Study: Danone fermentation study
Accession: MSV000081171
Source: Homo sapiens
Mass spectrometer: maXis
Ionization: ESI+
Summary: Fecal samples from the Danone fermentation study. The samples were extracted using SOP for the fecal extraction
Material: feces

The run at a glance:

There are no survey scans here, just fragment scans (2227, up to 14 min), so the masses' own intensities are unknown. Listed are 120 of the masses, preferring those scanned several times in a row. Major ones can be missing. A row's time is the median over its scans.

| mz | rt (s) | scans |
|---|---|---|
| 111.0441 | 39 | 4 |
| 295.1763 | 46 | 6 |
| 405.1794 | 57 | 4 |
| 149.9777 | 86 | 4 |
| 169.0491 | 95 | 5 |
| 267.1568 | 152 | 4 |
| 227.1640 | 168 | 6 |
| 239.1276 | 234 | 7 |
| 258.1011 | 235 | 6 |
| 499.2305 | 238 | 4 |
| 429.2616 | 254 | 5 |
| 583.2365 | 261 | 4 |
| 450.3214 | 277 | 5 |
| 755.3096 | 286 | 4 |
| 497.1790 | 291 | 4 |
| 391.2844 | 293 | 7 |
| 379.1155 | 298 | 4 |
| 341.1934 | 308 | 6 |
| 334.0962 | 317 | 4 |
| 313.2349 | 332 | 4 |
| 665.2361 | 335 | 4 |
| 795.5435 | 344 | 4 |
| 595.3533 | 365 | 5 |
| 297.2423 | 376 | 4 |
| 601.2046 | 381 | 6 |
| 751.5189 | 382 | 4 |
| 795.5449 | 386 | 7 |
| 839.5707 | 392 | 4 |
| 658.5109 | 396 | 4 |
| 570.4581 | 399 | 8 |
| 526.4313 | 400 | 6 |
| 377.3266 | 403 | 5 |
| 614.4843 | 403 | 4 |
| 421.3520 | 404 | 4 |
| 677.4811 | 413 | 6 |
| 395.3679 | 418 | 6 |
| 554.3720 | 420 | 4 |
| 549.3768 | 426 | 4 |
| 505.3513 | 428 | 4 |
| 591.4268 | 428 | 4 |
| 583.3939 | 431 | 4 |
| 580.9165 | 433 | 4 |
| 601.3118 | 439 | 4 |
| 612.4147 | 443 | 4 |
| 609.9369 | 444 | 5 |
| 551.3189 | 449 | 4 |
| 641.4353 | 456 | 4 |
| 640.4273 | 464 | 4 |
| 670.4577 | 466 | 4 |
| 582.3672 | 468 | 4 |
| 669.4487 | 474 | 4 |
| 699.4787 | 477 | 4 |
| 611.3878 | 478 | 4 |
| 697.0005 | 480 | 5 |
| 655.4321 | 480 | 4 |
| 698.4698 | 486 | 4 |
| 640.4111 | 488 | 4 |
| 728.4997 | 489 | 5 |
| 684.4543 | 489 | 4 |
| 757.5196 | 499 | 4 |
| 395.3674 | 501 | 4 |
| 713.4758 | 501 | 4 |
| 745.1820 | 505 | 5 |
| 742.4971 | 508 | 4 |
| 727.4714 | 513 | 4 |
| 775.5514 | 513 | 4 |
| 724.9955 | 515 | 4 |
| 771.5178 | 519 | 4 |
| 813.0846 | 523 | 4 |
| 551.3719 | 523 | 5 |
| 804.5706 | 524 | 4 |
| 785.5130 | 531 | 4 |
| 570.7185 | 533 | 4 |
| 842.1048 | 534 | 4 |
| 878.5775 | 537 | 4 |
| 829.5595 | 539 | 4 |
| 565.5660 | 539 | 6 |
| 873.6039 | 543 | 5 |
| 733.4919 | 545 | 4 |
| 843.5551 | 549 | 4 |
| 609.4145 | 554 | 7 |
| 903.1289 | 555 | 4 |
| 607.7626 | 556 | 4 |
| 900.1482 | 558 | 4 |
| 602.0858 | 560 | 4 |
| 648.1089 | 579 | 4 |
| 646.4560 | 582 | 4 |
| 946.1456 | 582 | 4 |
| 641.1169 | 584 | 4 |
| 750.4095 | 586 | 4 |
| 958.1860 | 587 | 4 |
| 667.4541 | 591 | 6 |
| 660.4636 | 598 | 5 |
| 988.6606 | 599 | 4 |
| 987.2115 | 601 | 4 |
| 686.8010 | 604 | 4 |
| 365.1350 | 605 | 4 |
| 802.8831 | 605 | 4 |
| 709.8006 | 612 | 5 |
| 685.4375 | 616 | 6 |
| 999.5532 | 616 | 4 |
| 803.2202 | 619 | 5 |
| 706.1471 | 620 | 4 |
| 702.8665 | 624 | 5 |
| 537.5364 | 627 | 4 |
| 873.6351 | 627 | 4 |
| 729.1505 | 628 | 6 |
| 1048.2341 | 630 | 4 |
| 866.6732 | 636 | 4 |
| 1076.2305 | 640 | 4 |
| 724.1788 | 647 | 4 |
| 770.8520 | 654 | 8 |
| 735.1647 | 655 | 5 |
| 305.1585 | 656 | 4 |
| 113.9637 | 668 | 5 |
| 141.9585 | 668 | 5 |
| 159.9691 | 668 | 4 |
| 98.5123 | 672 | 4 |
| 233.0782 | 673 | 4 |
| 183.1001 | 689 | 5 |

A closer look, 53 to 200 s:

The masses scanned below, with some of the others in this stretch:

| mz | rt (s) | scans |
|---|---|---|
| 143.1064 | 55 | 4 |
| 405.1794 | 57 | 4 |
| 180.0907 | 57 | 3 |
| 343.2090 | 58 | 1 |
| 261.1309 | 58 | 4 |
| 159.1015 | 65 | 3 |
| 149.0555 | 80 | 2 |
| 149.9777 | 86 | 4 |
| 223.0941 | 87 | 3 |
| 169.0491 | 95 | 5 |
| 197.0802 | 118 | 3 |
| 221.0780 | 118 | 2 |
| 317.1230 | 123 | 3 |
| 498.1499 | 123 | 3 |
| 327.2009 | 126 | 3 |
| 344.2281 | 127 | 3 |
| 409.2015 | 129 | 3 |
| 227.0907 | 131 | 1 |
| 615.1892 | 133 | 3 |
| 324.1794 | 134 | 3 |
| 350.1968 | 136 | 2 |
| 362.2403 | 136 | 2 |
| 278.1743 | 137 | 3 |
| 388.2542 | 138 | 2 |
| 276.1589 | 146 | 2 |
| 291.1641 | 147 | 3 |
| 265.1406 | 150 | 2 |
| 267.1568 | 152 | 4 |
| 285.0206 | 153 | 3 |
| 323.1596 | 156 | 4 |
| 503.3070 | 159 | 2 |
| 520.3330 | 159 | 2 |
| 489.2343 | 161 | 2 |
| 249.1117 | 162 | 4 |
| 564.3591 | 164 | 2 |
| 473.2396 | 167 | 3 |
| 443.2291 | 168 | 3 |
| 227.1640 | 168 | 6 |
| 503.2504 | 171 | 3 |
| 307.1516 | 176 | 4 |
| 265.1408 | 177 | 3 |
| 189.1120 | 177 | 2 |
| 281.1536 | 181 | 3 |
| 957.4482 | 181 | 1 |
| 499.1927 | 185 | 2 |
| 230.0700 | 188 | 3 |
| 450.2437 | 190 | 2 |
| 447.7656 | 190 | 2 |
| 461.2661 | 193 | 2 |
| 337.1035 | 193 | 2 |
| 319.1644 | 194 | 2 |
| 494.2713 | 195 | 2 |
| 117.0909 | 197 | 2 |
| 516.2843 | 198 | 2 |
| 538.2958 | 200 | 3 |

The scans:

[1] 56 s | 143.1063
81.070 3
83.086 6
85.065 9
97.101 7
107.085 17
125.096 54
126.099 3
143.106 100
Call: The ion is C8H15O2+. Confidence 1.00. Likely class: Lactones.
Assigned peaks:
81.070 C6H9+ (C2H6O2 lost)
83.086 C6H11+ (C2H4O2 lost)
85.065 C5H9O+ (C3H6O lost)
97.101 C7H13+ (CH2O2 lost)
107.085 C8H11+ (2 H2O lost)
125.096 C8H13O+ (H2O lost)
143.106 C8H15O2+ precursor

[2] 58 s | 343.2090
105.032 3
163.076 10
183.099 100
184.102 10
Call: The ion is C16H32NaO6+. Confidence 0.97.
Assigned peaks:
163.076 C10H11O2+
183.099 C8H16NaO3+

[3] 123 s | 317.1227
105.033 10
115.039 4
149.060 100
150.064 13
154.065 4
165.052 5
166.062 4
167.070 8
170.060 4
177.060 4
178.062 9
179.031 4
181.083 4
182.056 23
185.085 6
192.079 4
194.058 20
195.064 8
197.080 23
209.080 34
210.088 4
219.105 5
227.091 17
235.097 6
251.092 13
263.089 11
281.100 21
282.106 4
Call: The ion is C14H21O8+. Possibly formed in the source. Confidence 0.98.
Assigned peaks:
105.033 C7H5O+
149.060 C9H9O2+
167.070 C9H11O3+
182.056 C9H10O4+•
194.058 C10H10O4+•
197.080 C10H13O4+
209.080 C11H13O4+
227.091 C11H15O5+ (C3H6O3 lost)
235.097 C13H15O4+
251.092 C13H15O5+
281.100 C14H17O6+ (2 H2O lost)

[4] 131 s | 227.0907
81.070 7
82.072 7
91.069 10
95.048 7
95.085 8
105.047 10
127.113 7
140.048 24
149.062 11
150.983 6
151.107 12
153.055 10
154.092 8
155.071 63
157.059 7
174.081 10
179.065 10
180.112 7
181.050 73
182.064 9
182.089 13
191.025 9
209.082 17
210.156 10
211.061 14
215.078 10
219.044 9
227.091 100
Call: The ion is C11H15O5+. Confidence 0.98.
Structure candidates for C11H14O5 [M+H]+, most likely first:
COc1cc(C(=O)CCO)cc(OC)c1O 0.31
3,5-dimethoxy-4-ethoxybenzoic acid, CCOc1c(OC)cc(C(=O)O)cc1OC 0.03
none of these 0.66
Assigned peaks:
81.070 C6H9+
95.085 C7H11+
153.055 C8H9O3+ (C3H6O2 lost)
155.071 C8H11O3+ (C3H4O2 lost)
181.050 C9H9O4+ (C2H6O lost)
211.061 C10H11O5+ (CH4 lost)
227.091 C11H15O5+ precursor

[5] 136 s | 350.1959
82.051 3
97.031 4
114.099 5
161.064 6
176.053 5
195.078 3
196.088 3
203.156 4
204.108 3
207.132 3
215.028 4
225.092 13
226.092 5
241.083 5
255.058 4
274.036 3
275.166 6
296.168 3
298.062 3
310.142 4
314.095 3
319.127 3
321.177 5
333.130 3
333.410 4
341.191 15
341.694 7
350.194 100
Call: No formula scored well. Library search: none.

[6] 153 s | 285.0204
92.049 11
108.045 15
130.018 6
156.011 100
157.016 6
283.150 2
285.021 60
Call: [M+H]+, C10H9ClN4O2S, Nc1ccc(S(=O)(=O)Nc2ccc(Cl)nn2)cc1, Sulfachloropyridazine [level 2] The spectrum does not separate it from Sulfaclozine (Nc1ccc(S(=O)(=O)Nc2cncc(Cl)n2)cc1). (Benzenoids > Benzene and substituted derivatives).
Assigned peaks:
92.049 C6H6N+
108.045 C6H6NO+
156.011 C6H6NO2S+
285.021 C10H10ClN4O2S+ precursor

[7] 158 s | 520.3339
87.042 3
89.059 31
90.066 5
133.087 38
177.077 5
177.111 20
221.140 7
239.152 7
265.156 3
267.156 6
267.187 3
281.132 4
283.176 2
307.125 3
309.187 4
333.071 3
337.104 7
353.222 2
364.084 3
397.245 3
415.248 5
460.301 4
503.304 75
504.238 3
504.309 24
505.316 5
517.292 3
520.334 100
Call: Likely undecaethylene glycol, OCCOCCOCCOCCOCCOCCOCCOCCOCCOCCOCCO (C22H46O12, [M+NH4]+). Confidence 0.82. Likely class: Organooxygen compounds.
Structure candidates for C22H46O12 [M+NH4]+, most likely first:
undecaethylene glycol, OCCOCCOCCOCCOCCOCCOCCOCCOCCOCCOCCO 0.82
none of these 0.18
Assigned peaks:
89.059 C4H9O2+ (piece *CCOCCO)
133.087 C6H13O3+ (piece *CCOCCOCCO)
177.111 C8H17O4+ (piece *CCOCCOCCOCCO)
503.304 C22H47O12+ (NH3 lost)
520.334 C22H50NO12+ precursor

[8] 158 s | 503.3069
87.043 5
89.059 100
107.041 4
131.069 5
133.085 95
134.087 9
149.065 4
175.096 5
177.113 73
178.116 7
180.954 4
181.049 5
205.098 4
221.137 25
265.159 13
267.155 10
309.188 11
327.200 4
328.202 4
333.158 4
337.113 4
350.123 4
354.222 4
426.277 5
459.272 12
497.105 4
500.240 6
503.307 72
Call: Elutes with scan 7, and the two masses fit one molecule, C22H46O12, as [M+NH4]+ there and [M+H]+ here. Level 3: C22H46O12 | [M+H]+ | undecaethylene glycol or isomer | OCCOCCOCCOCCOCCOCCOCCOCCOCCOCCOCCO. Belongs to Organic oxygen compounds / Organooxygen compounds.
Assigned peaks:
87.043 C4H7O2+
89.059 C4H9O2+
131.069 C6H11O3+
133.085 C6H13O3+
175.096 C8H15O4+
177.113 C8H17O4+
327.200 C14H31O8+
503.307 C22H47O12+ precursor

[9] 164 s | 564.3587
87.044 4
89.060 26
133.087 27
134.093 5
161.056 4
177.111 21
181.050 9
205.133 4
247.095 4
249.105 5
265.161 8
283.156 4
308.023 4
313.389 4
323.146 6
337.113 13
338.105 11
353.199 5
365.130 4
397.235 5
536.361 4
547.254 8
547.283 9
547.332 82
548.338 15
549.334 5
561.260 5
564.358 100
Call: dodecaethylene glycol, OCCOCCOCCOCCOCCOCCOCCOCCOCCOCCOCCOCCO; C24H50O13, [M+NH4]+. No standard was run. Confidence 0.92.
Structure candidates for C24H50O13 [M+NH4]+, most likely first:
dodecaethylene glycol, OCCOCCOCCOCCOCCOCCOCCOCCOCCOCCOCCOCCO 0.92
none of these 0.08
Assigned peaks:
87.044 C4H7O2+
89.060 C4H9O2+ (piece *CCOCCO)
177.111 C8H17O4+ (piece *CCOCCOCCOCCO)
247.095 C14H15O4+
365.130 C11H25O13+
547.332 C24H51O13+ (NH3 lost)
564.358 C24H54NO13+ precursor

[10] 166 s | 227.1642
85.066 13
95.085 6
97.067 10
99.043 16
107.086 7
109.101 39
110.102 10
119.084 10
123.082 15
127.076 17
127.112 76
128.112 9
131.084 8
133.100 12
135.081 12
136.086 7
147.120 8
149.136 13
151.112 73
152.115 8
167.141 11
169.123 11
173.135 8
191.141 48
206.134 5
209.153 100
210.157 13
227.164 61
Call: Likely formula C13H22O3 ([M+H]+, ion C13H23O3+). Confidence 0.93.
Assigned peaks:
95.085 C7H11+
99.043 C5H7O2+
109.101 C8H13+
127.076 C7H11O2+
127.112 C8H15O+
133.100 C10H13+
151.112 C10H15O+ (C3H8O2 lost)
169.123 C10H17O2+ (C3H6O lost)
209.153 C13H21O2+ (H2O lost)
227.164 C13H23O3+ precursor

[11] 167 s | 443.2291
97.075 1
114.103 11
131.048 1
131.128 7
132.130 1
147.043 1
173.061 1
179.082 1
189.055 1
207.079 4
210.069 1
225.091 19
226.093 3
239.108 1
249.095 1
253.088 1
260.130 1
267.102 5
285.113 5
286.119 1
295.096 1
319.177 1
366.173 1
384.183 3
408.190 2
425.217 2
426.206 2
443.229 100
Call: Likely formula C23H30N4O5 ([M+H]+, ion C23H31N4O5+). Confidence 0.91.
Assigned peaks:
97.075 C5H9N2+
114.103 C5H12N3+
131.048 C9H7O+
131.128 C5H15N4+
147.043 C9H7O2+
189.055 C11H9O3+
225.091 C15H13O2+
239.108 C16H15O2+
267.102 C17H15O3+
285.113 C17H17O4+
295.096 C18H15O4+
319.177 C16H23N4O3+
408.190 C23H26N3O4+ (H2O + NH3 lost)
425.217 C23H29N4O4+ (H2O lost)
443.229 C23H31N4O5+ precursor

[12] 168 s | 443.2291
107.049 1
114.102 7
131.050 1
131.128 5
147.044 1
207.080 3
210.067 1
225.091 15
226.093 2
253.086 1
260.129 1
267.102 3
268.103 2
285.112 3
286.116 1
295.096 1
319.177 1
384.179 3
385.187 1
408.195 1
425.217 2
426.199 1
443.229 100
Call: Likely formula C23H30N4O5 ([M+H]+, ion C23H31N4O5+). Confidence 0.91.
Assigned peaks:
114.102 C5H12N3+
131.050 C9H7O+
131.128 C5H15N4+
147.044 C9H7O2+
207.080 C15H11O+
225.091 C15H13O2+
253.086 C16H13O3+
260.129 C15H18NO3+
267.102 C17H15O3+
285.112 C17H17O4+
295.096 C18H15O4+
319.177 C16H23N4O3+
384.179 C22H26NO5+ (CH5N3 lost)
385.187 C20H25N4O4+ (C3H6O lost)
425.217 C23H29N4O4+ (H2O lost)
443.229 C23H31N4O5+ precursor

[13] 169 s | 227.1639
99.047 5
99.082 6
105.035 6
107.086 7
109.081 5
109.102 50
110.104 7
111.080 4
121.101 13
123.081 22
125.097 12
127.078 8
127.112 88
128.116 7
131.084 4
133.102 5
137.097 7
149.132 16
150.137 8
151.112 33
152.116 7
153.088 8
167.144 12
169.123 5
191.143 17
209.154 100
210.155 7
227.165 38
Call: The ion is C13H23O3+. Confidence 1.00.
Assigned peaks:
107.086 C8H11+
109.102 C8H13+
111.080 C7H11O+
121.101 C9H13+
123.081 C8H11O+
125.097 C8H13O+
127.112 C8H15O+
133.102 C10H13+
137.097 C9H13O+ (C4H10O2 lost)
149.132 C11H17+ (C2H6O3 lost)
151.112 C10H15O+ (C3H8O2 lost)
169.123 C10H17O2+ (C3H6O lost)
191.143 C13H19O+ (2 H2O lost)
209.154 C13H21O2+ (H2O lost)
227.165 C13H23O3+ precursor

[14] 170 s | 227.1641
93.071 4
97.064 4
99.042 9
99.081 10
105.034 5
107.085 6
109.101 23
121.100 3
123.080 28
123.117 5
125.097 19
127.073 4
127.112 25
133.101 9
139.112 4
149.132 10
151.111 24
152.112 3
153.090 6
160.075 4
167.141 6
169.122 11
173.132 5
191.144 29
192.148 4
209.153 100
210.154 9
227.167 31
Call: Likely formula C13H22O3 ([M+H]+, ion C13H23O3+). Confidence 0.88.
Structure candidates for C13H22O3 [M+H]+, most likely first:
6,6-dimethyl-2,5,10-undecanetrione, CC(=O)CCCC(C)(C)C(=O)CCC(C)=O 0.19
none of these 0.81
Assigned peaks:
99.081 C6H11O+
105.034 C7H5O+
107.085 C8H11+
109.101 C8H13+
123.080 C8H11O+
123.117 C9H15+
127.112 C8H15O+
133.101 C10H13+
139.112 C9H15O+ (C4H8O2 lost)
149.132 C11H17+ (C2H6O3 lost)
151.111 C10H15O+ (C3H8O2 lost)
153.090 C9H13O2+ (C4H10O lost)
169.122 C10H17O2+ (C3H6O lost)
173.132 C13H17+ (3 H2O lost)
191.144 C13H19O+ (2 H2O lost)
209.153 C13H21O2+ (H2O lost)

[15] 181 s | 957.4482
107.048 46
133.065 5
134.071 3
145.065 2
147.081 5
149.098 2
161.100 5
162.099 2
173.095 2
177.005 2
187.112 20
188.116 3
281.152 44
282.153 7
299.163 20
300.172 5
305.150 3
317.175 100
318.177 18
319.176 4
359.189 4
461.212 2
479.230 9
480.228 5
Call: The ion is C50H69O18+. Confidence 0.94.
Assigned peaks:
107.048 C7H7O+
133.065 C9H9O+
147.081 C10H11O+
187.112 C13H15O+
281.152 C19H21O2+
299.163 C19H23O3+
317.175 C19H25O4+
479.230 C25H35O9+

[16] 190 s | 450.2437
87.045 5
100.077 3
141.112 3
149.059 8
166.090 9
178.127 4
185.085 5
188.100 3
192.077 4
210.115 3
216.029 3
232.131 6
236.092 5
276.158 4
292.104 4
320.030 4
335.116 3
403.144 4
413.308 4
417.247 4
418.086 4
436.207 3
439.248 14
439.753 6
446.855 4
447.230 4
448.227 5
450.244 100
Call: Tentative composition C22H37NNaO7+. Another ion of the same compound would help confirm this.

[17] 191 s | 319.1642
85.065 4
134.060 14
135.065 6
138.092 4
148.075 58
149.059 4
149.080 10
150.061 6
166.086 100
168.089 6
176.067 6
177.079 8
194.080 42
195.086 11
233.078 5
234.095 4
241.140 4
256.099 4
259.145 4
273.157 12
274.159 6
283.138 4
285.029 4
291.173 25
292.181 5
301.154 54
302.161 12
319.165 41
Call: Likely formula C17H22N2O4 ([M+H]+, ion C17H23N2O4+). Confidence 0.92.
Assigned peaks:
134.060 C8H8NO+
148.075 C9H10NO+
149.059 C9H9O2+
166.086 C9H12NO2+
194.080 C10H12NO3+
259.145 C15H19N2O2+ (C2H4O2 lost)
301.154 C17H21N2O3+ (H2O lost)
302.161 C17H22N2O3+•
319.165 C17H23N2O4+ precursor

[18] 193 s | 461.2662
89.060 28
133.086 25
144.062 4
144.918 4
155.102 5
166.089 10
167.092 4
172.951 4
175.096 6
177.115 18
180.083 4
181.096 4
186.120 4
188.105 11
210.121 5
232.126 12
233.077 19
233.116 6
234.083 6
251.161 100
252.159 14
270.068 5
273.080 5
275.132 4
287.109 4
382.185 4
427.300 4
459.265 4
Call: Tentative composition C25H37N2O6+. This scan alone may not settle the call. Confidence 0.74.
Assigned peaks:
175.096 C8H15O4+
177.115 C11H15NO+•
233.077 C8H13N2O6+
233.116 C14H17O3+
251.161 C10H23N2O5+
252.159 C14H22NO3+

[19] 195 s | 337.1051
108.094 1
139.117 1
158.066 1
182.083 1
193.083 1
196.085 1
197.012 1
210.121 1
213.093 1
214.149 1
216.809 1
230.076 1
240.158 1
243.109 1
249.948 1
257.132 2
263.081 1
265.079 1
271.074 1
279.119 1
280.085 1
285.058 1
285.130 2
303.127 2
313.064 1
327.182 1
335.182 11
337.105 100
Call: Tentative composition C18H18NaO5+. This scan alone may not settle the call.

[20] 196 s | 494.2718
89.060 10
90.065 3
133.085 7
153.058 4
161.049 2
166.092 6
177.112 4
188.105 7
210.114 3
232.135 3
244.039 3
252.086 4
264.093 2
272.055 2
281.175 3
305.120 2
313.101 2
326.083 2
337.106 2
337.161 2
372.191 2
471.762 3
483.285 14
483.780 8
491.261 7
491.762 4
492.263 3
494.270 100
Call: The ion is C24H41NNaO8+. Another ion of the same compound would help confirm this.

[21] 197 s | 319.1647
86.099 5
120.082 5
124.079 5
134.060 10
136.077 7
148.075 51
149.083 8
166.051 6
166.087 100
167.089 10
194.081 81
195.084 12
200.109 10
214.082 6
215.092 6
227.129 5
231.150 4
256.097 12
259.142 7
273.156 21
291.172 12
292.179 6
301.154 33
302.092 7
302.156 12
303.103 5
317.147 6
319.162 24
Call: Likely formula C17H22N2O4 ([M+H]+, ion C17H23N2O4+). Confidence 0.92.
Assigned peaks:
134.060 C8H8NO+
148.075 C9H10NO+
166.087 C9H12NO2+
194.081 C10H12NO3+
231.150 C14H19N2O+ (C3H4O3 lost)
256.097 C15H14NO3+
301.154 C17H21N2O3+ (H2O lost)
319.162 C17H23N2O4+ precursor

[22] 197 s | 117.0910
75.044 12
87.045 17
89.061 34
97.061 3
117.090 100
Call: Likely formula C6H12O2 ([M+H]+, ion C6H13O2+).

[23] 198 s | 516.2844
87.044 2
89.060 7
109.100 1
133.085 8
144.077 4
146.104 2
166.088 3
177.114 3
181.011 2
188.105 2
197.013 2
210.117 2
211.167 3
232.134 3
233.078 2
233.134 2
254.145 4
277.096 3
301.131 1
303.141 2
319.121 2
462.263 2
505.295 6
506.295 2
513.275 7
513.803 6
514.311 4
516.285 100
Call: Small ions: 109.100 C8H13+, 89.060 C4H9O2+, 87.044 C4H7O2+. No formula scored well. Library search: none.

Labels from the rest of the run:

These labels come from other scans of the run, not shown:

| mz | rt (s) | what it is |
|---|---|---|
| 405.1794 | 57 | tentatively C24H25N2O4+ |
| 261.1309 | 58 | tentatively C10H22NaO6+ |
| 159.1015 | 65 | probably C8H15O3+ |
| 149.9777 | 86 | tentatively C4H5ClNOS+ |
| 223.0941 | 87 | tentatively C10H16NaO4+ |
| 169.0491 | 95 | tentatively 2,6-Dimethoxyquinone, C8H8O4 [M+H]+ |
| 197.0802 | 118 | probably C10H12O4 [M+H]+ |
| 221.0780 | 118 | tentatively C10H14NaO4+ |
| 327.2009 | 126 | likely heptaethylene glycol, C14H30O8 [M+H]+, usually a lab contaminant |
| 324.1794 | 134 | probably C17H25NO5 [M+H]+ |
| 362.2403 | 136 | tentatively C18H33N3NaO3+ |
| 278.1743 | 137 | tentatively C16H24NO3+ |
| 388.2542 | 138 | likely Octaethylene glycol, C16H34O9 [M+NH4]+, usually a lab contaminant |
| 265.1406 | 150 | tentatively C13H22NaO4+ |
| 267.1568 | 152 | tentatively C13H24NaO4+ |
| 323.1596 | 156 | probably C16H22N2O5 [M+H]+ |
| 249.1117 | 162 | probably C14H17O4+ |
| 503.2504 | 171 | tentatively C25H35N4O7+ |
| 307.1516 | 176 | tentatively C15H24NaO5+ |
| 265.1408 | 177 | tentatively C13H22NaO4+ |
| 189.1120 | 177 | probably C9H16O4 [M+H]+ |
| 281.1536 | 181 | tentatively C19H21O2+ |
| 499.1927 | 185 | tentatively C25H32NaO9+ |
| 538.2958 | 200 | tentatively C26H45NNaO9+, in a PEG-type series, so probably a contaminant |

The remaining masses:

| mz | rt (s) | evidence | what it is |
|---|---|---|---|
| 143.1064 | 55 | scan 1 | C8H15O2+ |
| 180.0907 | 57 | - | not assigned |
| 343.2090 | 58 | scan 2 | C16H32NaO6+ |
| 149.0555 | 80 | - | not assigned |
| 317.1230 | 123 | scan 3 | C14H21O8+ |
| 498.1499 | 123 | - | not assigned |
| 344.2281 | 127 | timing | probably [M+NH4]+ of the molecule that gives 327.2009 (likely heptaethylene glycol), usually a lab contaminant |
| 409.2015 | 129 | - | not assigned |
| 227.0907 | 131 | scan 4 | C11H15O5+ |
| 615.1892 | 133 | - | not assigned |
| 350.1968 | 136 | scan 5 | not assigned |
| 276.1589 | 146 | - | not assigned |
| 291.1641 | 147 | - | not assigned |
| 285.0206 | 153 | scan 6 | putatively Sulfachloropyridazine or an isomer, C10H9ClN4O2S [M+H]+, often an added standard |
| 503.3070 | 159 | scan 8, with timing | probably [M+H]+ of the molecule that gives 520.3330 (likely undecaethylene glycol), usually a lab contaminant |
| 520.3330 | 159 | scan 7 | likely undecaethylene glycol, C22H46O12 [M+NH4]+, usually a lab contaminant |
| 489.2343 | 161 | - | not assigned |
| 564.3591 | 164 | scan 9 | dodecaethylene glycol, C24H50O13 [M+NH4]+, usually a lab contaminant |
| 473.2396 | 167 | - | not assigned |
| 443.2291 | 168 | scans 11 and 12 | probably C23H30N4O5 [M+H]+ |
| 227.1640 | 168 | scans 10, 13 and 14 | probably C13H22O3 [M+H]+ |
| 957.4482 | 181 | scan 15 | C50H69O18+ |
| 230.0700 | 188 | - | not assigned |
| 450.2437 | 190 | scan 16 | tentatively C22H37NNaO7+, in a PEG-type series, so probably a contaminant |
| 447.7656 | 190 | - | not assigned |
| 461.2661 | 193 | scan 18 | tentatively C25H37N2O6+ |
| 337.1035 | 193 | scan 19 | tentatively C18H18NaO5+ |
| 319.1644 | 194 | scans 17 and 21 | probably C17H22N2O4 [M+H]+ |
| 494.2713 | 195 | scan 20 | probably C24H41NNaO8+, in a PEG-type series, so probably a contaminant |
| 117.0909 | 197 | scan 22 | probably C6H12O2 [M+H]+ |
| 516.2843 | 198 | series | probably an ethoxylated polymer, one of a series 44.026 Da apart in neutral mass |

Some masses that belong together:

- At 126 s, 2 masses probably come from one molecule, likely heptaethylene glycol (C14H30O8), usually a lab contaminant: 327.2009 [M+H]+ and 344.2281 [M+NH4]+.
- At 159 s, 2 masses probably come from one molecule, likely undecaethylene glycol (C22H46O12), usually a lab contaminant: 520.3330 [M+NH4]+ and 503.3070 [M+H]+.